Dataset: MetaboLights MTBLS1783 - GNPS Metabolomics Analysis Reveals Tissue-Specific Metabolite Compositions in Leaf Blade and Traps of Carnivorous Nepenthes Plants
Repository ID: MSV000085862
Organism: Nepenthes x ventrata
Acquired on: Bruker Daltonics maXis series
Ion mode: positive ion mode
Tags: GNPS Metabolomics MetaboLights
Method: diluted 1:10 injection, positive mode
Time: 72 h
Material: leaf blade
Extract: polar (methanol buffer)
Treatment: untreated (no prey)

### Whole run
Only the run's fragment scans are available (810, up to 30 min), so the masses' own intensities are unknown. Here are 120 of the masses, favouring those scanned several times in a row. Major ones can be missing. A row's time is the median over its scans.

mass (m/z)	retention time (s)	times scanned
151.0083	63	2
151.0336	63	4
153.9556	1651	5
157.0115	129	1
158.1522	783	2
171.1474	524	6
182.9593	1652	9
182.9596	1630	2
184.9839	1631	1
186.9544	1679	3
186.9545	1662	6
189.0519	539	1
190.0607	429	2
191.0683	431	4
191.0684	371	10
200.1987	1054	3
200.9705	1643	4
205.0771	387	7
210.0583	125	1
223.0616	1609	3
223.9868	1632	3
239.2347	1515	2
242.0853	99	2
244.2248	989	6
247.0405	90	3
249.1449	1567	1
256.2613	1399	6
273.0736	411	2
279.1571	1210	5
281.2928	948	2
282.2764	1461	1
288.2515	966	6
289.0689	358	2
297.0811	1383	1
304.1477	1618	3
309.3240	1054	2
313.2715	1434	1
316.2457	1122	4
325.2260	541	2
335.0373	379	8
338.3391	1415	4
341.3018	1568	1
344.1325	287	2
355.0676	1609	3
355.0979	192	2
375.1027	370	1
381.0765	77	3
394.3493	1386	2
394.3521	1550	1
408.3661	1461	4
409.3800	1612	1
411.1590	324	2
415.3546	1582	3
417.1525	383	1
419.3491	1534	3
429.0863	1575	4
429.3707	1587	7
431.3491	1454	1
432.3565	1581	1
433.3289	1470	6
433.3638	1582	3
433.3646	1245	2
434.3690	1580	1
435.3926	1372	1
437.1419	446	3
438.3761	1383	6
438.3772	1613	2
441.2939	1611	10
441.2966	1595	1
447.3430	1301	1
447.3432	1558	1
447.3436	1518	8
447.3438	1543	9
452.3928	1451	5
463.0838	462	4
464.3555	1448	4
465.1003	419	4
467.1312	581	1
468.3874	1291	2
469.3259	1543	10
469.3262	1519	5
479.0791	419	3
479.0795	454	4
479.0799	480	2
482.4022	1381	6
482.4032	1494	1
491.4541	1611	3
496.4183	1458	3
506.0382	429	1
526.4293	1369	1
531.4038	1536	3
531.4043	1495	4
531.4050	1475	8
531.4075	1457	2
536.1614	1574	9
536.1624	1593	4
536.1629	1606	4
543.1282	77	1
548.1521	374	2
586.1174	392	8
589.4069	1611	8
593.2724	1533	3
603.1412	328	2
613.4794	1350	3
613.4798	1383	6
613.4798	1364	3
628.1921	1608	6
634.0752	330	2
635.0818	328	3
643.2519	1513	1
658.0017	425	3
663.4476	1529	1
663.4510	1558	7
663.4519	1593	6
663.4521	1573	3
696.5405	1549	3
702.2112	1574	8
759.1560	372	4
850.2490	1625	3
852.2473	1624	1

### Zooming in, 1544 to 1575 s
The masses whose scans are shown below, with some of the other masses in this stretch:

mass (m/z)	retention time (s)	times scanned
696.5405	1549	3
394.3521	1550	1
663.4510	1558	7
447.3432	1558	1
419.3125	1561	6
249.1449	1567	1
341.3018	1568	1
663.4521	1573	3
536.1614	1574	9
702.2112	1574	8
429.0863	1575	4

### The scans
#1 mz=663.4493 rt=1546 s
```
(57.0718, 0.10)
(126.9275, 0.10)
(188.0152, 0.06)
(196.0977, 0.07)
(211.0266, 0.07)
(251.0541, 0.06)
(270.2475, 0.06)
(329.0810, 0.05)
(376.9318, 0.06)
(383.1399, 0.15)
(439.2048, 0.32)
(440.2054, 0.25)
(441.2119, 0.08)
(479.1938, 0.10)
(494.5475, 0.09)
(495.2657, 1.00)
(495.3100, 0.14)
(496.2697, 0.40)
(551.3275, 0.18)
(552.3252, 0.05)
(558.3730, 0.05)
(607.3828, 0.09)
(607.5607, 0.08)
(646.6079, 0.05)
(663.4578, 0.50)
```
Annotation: Likely formula C42H63O4P ([M+H]+, ion C42H64O4P+). Confidence 0.82.
Candidates for C42H63O4P [M+H]+, with the chance of each: Tris(2,4-di-tert-butylphenyl)phosphate, CC(C)(C)c1ccc(OP(=O)(Oc2ccc(C(C)(C)C)cc2C(C)(C)C)Oc2ccc(C(C)(C)C)cc2C(C)(C)C)c(C(C)(C)C)c1: 0.20; tris(2,3-ditert-butylphenyl) phosphate, CC(C)(C)c1cccc(OP(=O)(Oc2cccc(C(C)(C)C)c2C(C)(C)C)Oc2cccc(C(C)(C)C)c2C(C)(C)C)c1C(C)(C)C: 0.07; tris(2,6-ditert-butylphenyl) phosphate, CC(C)(C)c1cccc(C(C)(C)C)c1OP(=O)(Oc1c(C(C)(C)C)cccc1C(C)(C)C)Oc1c(C(C)(C)C)cccc1C(C)(C)C: 0.06; tris(2,5-ditert-butylphenyl) phosphate, CC(C)(C)c1ccc(C(C)(C)C)c(OP(=O)(Oc2cc(C(C)(C)C)ccc2C(C)(C)C)Oc2cc(C(C)(C)C)ccc2C(C)(C)C)c1: 0.04; something else: 0.63
Peak assignments: 383.1399: C22H24O4P+; 439.2048: C26H32O4P+; 495.2657: C30H40O4P+; 551.3275: C34H48O4P+; 663.4578: C42H64O4P+ precursor

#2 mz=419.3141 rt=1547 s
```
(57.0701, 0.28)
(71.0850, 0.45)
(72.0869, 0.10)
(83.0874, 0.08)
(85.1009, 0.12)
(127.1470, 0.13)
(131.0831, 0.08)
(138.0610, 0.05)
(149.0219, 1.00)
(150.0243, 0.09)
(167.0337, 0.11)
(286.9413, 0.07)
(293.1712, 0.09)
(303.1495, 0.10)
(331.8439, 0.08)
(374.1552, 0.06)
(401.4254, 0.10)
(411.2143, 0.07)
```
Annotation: [M+H]+ of C26H42O4; a weak lead is Diisononyl phthalate, CC(C)CCCCCCOC(=O)c1ccccc1C(=O)OCCCCCCC(C)C or something close to it. Confidence 0.54. Class: Benzene and substituted derivatives. This scan alone may not settle the call.
Candidates for C26H42O4 [M+H]+, with the chance of each: Octyl decyl phthalate, CCCCCCCCCCOC(=O)c1ccccc1C(=O)OCCCCCCCC: 0.04; bis(6,6-dimethylheptyl) benzene-1,2-dicarboxylate, CC(C)(C)CCCCCOC(=O)c1ccccc1C(=O)OCCCCCC(C)(C)C: 0.04; Diisononyl phthalate, CC(C)CCCCCCOC(=O)c1ccccc1C(=O)OCCCCCCC(C)C: 0.04; something else: 0.88
Peak assignments: 57.0701: C4H9+; 71.0850: C5H11+; 85.1009: C6H13+; 127.1470: C9H19+; 149.0219: C8H5O3+; 167.0337: C8H7O4+

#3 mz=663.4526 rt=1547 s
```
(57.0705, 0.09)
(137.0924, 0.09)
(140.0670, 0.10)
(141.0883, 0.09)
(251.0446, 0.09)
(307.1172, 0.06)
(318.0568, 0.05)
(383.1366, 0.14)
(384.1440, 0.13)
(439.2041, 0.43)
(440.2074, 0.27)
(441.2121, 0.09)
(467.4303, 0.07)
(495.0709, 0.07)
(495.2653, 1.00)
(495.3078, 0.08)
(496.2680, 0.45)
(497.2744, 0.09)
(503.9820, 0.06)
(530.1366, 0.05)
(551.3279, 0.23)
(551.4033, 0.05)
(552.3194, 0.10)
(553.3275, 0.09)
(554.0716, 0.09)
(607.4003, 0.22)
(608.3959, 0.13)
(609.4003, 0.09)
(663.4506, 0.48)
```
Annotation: Likely Tris(2,4-di-tert-butylphenyl)phosphate, CC(C)(C)c1ccc(OP(=O)(Oc2ccc(C(C)(C)C)cc2C(C)(C)C)Oc2ccc(C(C)(C)C)cc2C(C)(C)C)c(C(C)(C)C)c1 (C42H63O4P, [M+H]+). This scan alone may not settle the call. Confidence 0.77.
Candidates for C42H63O4P [M+H]+, with the chance of each: Tris(2,4-di-tert-butylphenyl)phosphate, CC(C)(C)c1ccc(OP(=O)(Oc2ccc(C(C)(C)C)cc2C(C)(C)C)Oc2ccc(C(C)(C)C)cc2C(C)(C)C)c(C(C)(C)C)c1: 0.77; tris(3,5-ditert-butylphenyl) phosphate, CC(C)(C)c1cc(OP(=O)(Oc2cc(C(C)(C)C)cc(C(C)(C)C)c2)Oc2cc(C(C)(C)C)cc(C(C)(C)C)c2)cc(C(C)(C)C)c1: 0.03; something else: 0.20
Peak assignments: 57.0705: C4H9+ (*C(C)(C)C); 251.0446: C12H12O4P+; 439.2041: C26H32O4P+; 440.2074: C26H33O4P+•; 495.2653: C30H40O4P+; 551.3279: C34H48O4P+; 608.3959: C38H57O4P+•; 663.4506: C42H64O4P+ precursor

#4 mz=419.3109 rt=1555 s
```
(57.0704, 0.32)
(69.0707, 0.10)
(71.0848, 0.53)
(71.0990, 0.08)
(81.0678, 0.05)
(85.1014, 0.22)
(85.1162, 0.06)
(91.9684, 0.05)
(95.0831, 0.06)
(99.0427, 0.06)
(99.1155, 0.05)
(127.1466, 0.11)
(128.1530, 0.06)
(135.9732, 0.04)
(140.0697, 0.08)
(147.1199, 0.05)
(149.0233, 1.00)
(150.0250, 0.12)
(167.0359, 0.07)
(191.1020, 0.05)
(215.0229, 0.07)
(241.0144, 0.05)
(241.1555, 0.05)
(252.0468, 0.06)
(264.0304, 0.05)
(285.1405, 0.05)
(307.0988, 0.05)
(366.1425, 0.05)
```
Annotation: Likely formula C26H42O4 ([M+H]+, ion C26H43O4+). This scan alone may not settle the call. Confidence 0.73.
Candidates for C26H42O4 [M+H]+, with the chance of each: Bis(3,5,5-trimethylhexyl) phthalate, CC(CCOC(=O)c1ccccc1C(=O)OCCC(C)CC(C)(C)C)CC(C)(C)C: 0.07; Diisononyl phthalate, CC(C)CCCCCCOC(=O)c1ccccc1C(=O)OCCCCCCC(C)C: 0.07; bis(4,6-dimethylheptyl) benzene-1,2-dicarboxylate, CC(C)CC(C)CCCOC(=O)c1ccccc1C(=O)OCCCC(C)CC(C)C: 0.04; bis(4,5,5-trimethylhexyl) benzene-1,2-dicarboxylate, CC(CCCOC(=O)c1ccccc1C(=O)OCCCC(C)C(C)(C)C)C(C)(C)C: 0.03; something else: 0.79
Peak assignments: 57.0704: C4H9+; 69.0707: C5H9+; 71.0848: C5H11+; 85.1014: C6H13+; 99.0427: C5H7O2+; 99.1155: C7H15+; 149.0233: C8H5O3+

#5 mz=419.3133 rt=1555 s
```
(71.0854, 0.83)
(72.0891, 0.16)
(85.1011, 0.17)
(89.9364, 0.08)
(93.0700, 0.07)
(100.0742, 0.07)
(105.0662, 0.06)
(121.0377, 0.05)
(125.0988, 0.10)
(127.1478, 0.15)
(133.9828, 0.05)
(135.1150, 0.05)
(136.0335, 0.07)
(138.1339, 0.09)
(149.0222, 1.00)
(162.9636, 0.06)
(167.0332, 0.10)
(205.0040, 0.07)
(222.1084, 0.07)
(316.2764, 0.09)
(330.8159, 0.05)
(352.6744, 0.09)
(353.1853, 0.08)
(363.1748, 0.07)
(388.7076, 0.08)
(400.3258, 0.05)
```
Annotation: Likely formula C26H42O4 ([M+H]+, ion C26H43O4+). Confidence 0.79.
Candidates for C26H42O4 [M+H]+, with the chance of each: Diisononyl phthalate, CC(C)CCCCCCOC(=O)c1ccccc1C(=O)OCCCCCCC(C)C: 0.07; Octyl decyl phthalate, CCCCCCCCCCOC(=O)c1ccccc1C(=O)OCCCCCCCC: 0.05; Maxacalcitol, C=C1C(=CC=C2CCCC3(C)C2CCC3C(C)OCCC(C)(C)O)CC(O)CC1O: 0.03; something else: 0.85
Peak assignments: 71.0854: C5H11+; 85.1011: C6H13+; 93.0700: C7H9+; 127.1478: C9H19+; 149.0222: C8H5O3+; 167.0332: C8H7O4+

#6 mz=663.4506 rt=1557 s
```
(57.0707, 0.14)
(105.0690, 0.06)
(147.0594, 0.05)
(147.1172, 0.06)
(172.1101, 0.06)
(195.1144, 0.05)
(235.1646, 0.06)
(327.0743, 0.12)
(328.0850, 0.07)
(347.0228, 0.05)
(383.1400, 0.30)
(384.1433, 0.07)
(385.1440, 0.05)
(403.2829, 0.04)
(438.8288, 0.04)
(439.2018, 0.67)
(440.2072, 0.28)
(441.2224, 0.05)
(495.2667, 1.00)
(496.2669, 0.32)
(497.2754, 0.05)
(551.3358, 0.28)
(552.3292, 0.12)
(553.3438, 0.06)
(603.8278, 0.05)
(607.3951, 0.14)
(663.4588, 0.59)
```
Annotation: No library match. No confident formula. Small ions: 147.1172 C11H15+, 57.0707 C4H9+.

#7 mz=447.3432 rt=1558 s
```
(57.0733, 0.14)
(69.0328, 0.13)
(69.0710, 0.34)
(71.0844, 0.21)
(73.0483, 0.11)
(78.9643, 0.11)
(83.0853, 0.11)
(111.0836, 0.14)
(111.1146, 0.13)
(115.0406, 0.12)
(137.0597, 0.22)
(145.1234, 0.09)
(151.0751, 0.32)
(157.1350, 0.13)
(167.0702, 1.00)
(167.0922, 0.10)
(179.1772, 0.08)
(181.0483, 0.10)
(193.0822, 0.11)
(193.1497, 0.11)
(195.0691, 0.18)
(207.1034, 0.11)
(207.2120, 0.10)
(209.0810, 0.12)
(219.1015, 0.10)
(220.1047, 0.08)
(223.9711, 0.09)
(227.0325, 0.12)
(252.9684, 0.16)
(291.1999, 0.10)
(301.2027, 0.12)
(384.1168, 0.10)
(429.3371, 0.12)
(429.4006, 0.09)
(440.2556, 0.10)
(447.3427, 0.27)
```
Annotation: Composition C28H47O4+; not identified further. This scan alone may not settle the call. Confidence 0.93.
Peak assignments: 69.0328: C4H5O+; 69.0710: C5H9+; 71.0844: C5H11+; 83.0853: C6H11+; 137.0597: C8H9O2+; 151.0751: C9H11O2+; 167.0702: C9H11O3+; 181.0483: C9H9O4+; 209.0810: C11H13O4+; 219.1015: C13H15O3+; 429.3371: C28H45O3+ (loss of H2O); 447.3427: C28H47O4+ precursor

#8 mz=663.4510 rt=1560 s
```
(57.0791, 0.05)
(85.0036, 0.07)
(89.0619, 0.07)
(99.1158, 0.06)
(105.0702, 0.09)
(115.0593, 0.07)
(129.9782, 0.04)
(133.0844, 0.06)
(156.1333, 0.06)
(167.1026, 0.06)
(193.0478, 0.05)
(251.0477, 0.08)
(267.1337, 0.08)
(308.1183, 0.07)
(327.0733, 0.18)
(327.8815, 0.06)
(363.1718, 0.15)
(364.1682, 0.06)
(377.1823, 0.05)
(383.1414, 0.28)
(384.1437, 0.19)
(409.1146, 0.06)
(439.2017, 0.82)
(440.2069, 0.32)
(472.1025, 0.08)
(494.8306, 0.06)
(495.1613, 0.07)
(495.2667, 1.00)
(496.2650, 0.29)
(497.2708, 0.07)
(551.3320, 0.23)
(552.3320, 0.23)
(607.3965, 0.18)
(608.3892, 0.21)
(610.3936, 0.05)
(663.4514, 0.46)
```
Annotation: [M+H]+ of C42H63O4P; best candidate, uncertain: Tris(2,4-di-tert-butylphenyl)phosphate, CC(C)(C)c1ccc(OP(=O)(Oc2ccc(C(C)(C)C)cc2C(C)(C)C)Oc2ccc(C(C)(C)C)cc2C(C)(C)C)c(C(C)(C)C)c1. Confidence 0.53. Class: Organic phosphoric acids and derivatives.
Candidates for C42H63O4P [M+H]+, with the chance of each: Tris(2,4-di-tert-butylphenyl)phosphate, CC(C)(C)c1ccc(OP(=O)(Oc2ccc(C(C)(C)C)cc2C(C)(C)C)Oc2ccc(C(C)(C)C)cc2C(C)(C)C)c(C(C)(C)C)c1: 0.53; something else: 0.47
Peak assignments: 85.0036: H6O3P+; 99.1158: C7H15+; 105.0702: C8H9+; 383.1414: C22H24O4P+; 439.2017: C26H32O4P+; 495.2667: C30H40O4P+; 552.3320: C34H49O4P+•; 663.4514: C42H64O4P+ precursor

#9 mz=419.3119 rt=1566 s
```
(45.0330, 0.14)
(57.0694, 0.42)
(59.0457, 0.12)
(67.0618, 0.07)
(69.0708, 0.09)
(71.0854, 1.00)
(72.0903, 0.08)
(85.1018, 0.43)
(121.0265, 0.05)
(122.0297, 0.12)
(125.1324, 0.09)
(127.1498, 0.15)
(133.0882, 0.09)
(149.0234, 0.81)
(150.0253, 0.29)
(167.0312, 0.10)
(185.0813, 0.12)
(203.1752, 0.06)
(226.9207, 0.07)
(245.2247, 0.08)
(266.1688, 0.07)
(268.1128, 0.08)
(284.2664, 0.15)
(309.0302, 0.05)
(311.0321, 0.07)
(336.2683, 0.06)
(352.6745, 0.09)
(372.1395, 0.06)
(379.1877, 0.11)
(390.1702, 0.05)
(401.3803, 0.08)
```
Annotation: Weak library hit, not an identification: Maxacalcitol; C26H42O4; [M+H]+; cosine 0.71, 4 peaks. Ranked ion formulas (unconfirmed): C26H43O4+ 0.36. Small ions: 125.1324 C9H17+, 85.1018 C6H13+, 71.0854 C5H11+, 69.0708 C5H9+, 57.0694 C4H9+, 45.0330 C2H5O+.

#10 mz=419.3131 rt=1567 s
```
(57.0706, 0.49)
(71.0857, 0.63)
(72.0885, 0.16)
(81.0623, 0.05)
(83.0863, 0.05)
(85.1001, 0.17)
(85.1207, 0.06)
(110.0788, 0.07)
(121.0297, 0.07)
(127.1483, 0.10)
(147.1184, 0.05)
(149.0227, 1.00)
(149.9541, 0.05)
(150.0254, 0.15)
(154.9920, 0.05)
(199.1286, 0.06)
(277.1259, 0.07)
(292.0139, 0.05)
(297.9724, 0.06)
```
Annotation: Likely formula C26H42O4 ([M+H]+, ion C26H43O4+). Confidence 0.81. Class: Benzene and substituted derivatives. This scan alone may not settle the call.
Candidates for C26H42O4 [M+H]+, with the chance of each: Diisononyl phthalate, CC(C)CCCCCCOC(=O)c1ccccc1C(=O)OCCCCCCC(C)C: 0.07; 2-O-heptan-4-yl 1-O-undecyl benzene-1,2-dicarboxylate, CCCCCCCCCCCOC(=O)c1ccccc1C(=O)OC(CCC)CCC: 0.07; Octyl decyl phthalate, CCCCCCCCCCOC(=O)c1ccccc1C(=O)OCCCCCCCC: 0.06; bis(4,5-dimethylheptyl) benzene-1,2-dicarboxylate, CCC(C)C(C)CCCOC(=O)c1ccccc1C(=O)OCCCC(C)C(C)CC: 0.05; bis(4,6-dimethylheptyl) benzene-1,2-dicarboxylate, CC(C)CC(C)CCCOC(=O)c1ccccc1C(=O)OCCCC(C)CC(C)C: 0.04; something else: 0.71
Peak assignments: 57.0706: C4H9+; 71.0857: C5H11+; 83.0863: C6H11+; 85.1001: C6H13+; 127.1483: C9H19+; 149.0227: C8H5O3+

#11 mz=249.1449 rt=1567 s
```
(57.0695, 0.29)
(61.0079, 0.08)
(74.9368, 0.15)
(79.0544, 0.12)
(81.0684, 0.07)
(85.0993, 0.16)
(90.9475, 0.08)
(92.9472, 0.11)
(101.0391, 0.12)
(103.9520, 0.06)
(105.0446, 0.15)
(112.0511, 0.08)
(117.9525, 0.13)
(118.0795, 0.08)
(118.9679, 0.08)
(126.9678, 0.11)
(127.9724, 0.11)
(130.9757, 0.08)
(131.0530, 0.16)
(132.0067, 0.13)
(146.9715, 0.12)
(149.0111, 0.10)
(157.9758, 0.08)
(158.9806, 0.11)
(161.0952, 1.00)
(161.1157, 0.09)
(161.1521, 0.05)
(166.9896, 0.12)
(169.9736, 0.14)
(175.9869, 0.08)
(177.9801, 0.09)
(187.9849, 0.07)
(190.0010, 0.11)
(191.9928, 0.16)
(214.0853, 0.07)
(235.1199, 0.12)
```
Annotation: Ion formula probably C13H22NaO3+. Some main peaks are unassigned, so the spectrum may be mixed.

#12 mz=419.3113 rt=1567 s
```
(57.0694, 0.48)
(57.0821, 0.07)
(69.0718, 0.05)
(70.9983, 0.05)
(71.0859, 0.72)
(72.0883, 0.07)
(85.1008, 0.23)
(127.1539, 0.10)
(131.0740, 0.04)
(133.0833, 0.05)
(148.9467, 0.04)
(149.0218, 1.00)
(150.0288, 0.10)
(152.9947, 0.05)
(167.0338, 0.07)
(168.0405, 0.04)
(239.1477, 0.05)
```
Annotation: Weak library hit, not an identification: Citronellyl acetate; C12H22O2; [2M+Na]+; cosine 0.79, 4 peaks. Ranked ion formulas (unconfirmed): C24H44NaO4+ 0.09. Small ions: 85.1008 C6H13+, 71.0859 C5H11+, 57.0694 C4H9+.

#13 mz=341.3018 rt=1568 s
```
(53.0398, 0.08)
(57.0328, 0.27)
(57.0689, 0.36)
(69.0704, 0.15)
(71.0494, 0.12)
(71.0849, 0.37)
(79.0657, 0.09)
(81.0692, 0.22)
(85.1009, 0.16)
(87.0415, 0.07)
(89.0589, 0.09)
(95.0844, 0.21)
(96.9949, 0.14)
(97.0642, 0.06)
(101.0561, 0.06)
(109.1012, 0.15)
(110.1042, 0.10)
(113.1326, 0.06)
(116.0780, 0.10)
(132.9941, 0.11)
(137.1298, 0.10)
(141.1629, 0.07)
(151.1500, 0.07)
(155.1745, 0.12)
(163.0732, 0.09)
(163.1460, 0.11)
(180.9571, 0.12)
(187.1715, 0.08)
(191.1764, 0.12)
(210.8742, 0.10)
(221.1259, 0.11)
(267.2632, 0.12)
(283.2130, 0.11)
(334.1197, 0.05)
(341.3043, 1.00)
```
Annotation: Tentatively the lipid MG 18:0 (C21H42O4, [M+H-H2O]+). Confidence 0.56.
Peak assignments: 57.0328: C3H5O+; 57.0689: C4H9+; 69.0704: C5H9+; 71.0494: C4H7O+; 71.0849: C5H11+; 81.0692: C6H9+; 85.1009: C6H13+; 95.0844: C7H11+; 97.0642: C6H9O+; 109.1012: C8H13+; 113.1326: C8H17+; 141.1629: C10H21+; 341.3043: C21H41O3+ precursor

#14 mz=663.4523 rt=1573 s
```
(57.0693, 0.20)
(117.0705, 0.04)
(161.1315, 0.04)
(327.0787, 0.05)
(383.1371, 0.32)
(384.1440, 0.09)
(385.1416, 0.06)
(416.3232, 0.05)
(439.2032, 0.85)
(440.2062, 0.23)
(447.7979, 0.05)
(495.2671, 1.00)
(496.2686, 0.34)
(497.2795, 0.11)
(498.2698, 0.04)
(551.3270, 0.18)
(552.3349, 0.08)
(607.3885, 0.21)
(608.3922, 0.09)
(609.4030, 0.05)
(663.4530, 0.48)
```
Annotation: Likely Tris(2,4-di-tert-butylphenyl)phosphate, CC(C)(C)c1ccc(OP(=O)(Oc2ccc(C(C)(C)C)cc2C(C)(C)C)Oc2ccc(C(C)(C)C)cc2C(C)(C)C)c(C(C)(C)C)c1 (C42H63O4P, [M+H]+). Confidence 0.81.
Candidates for C42H63O4P [M+H]+, with the chance of each: Tris(2,4-di-tert-butylphenyl)phosphate, CC(C)(C)c1ccc(OP(=O)(Oc2ccc(C(C)(C)C)cc2C(C)(C)C)Oc2ccc(C(C)(C)C)cc2C(C)(C)C)c(C(C)(C)C)c1: 0.81; something else: 0.19
Peak assignments: 57.0693: C4H9+ (*C(C)(C)C); 117.0705: C9H9+; 161.1315: C12H17+; 383.1371: C22H24O4P+; 439.2032: C26H32O4P+; 495.2671: C30H40O4P+; 497.2795: C30H42O4P+; 551.3270: C34H48O4P+; 607.3885: C38H56O4P+ (loss of C4H8); 609.4030: C38H58O4P+ (loss of C4H6); 663.4530: C42H64O4P+ precursor

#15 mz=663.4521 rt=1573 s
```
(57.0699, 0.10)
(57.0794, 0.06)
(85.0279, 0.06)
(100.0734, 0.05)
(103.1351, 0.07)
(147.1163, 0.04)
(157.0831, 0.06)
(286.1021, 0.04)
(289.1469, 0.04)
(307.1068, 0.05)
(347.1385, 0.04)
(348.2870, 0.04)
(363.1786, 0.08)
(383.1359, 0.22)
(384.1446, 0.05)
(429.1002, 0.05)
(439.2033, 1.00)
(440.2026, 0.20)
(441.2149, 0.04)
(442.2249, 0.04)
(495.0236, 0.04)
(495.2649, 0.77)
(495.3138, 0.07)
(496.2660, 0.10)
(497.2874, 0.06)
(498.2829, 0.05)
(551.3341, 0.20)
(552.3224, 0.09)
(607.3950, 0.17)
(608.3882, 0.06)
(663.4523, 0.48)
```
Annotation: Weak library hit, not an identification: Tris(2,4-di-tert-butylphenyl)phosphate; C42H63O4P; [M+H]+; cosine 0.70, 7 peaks. No confident formula. Small ions: 85.0279 C4H5O2+, 57.0699 C4H9+.

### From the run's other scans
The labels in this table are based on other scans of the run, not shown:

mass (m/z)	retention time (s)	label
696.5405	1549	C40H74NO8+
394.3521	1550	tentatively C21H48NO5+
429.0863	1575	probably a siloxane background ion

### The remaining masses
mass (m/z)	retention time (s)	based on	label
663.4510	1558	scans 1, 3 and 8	likely Tris(2,4-di-tert-butylphenyl)phosphate, C42H63O4P [M+H]+, usually a lab contaminant
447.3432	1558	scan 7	probably C28H47O4+
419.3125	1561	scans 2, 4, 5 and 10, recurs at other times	tentatively Diisononyl phthalate or an isomer, C26H42O4 [M+H]+, usually a lab contaminant (perhaps background, or a peak's tail)
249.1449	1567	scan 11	tentatively C13H22NaO3+ (the spectrum may be mixed)
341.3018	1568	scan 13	tentatively MG 18:0, C21H42O4 [M+H-H2O]+
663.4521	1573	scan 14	likely Tris(2,4-di-tert-butylphenyl)phosphate, C42H63O4P [M+H]+, usually a lab contaminant
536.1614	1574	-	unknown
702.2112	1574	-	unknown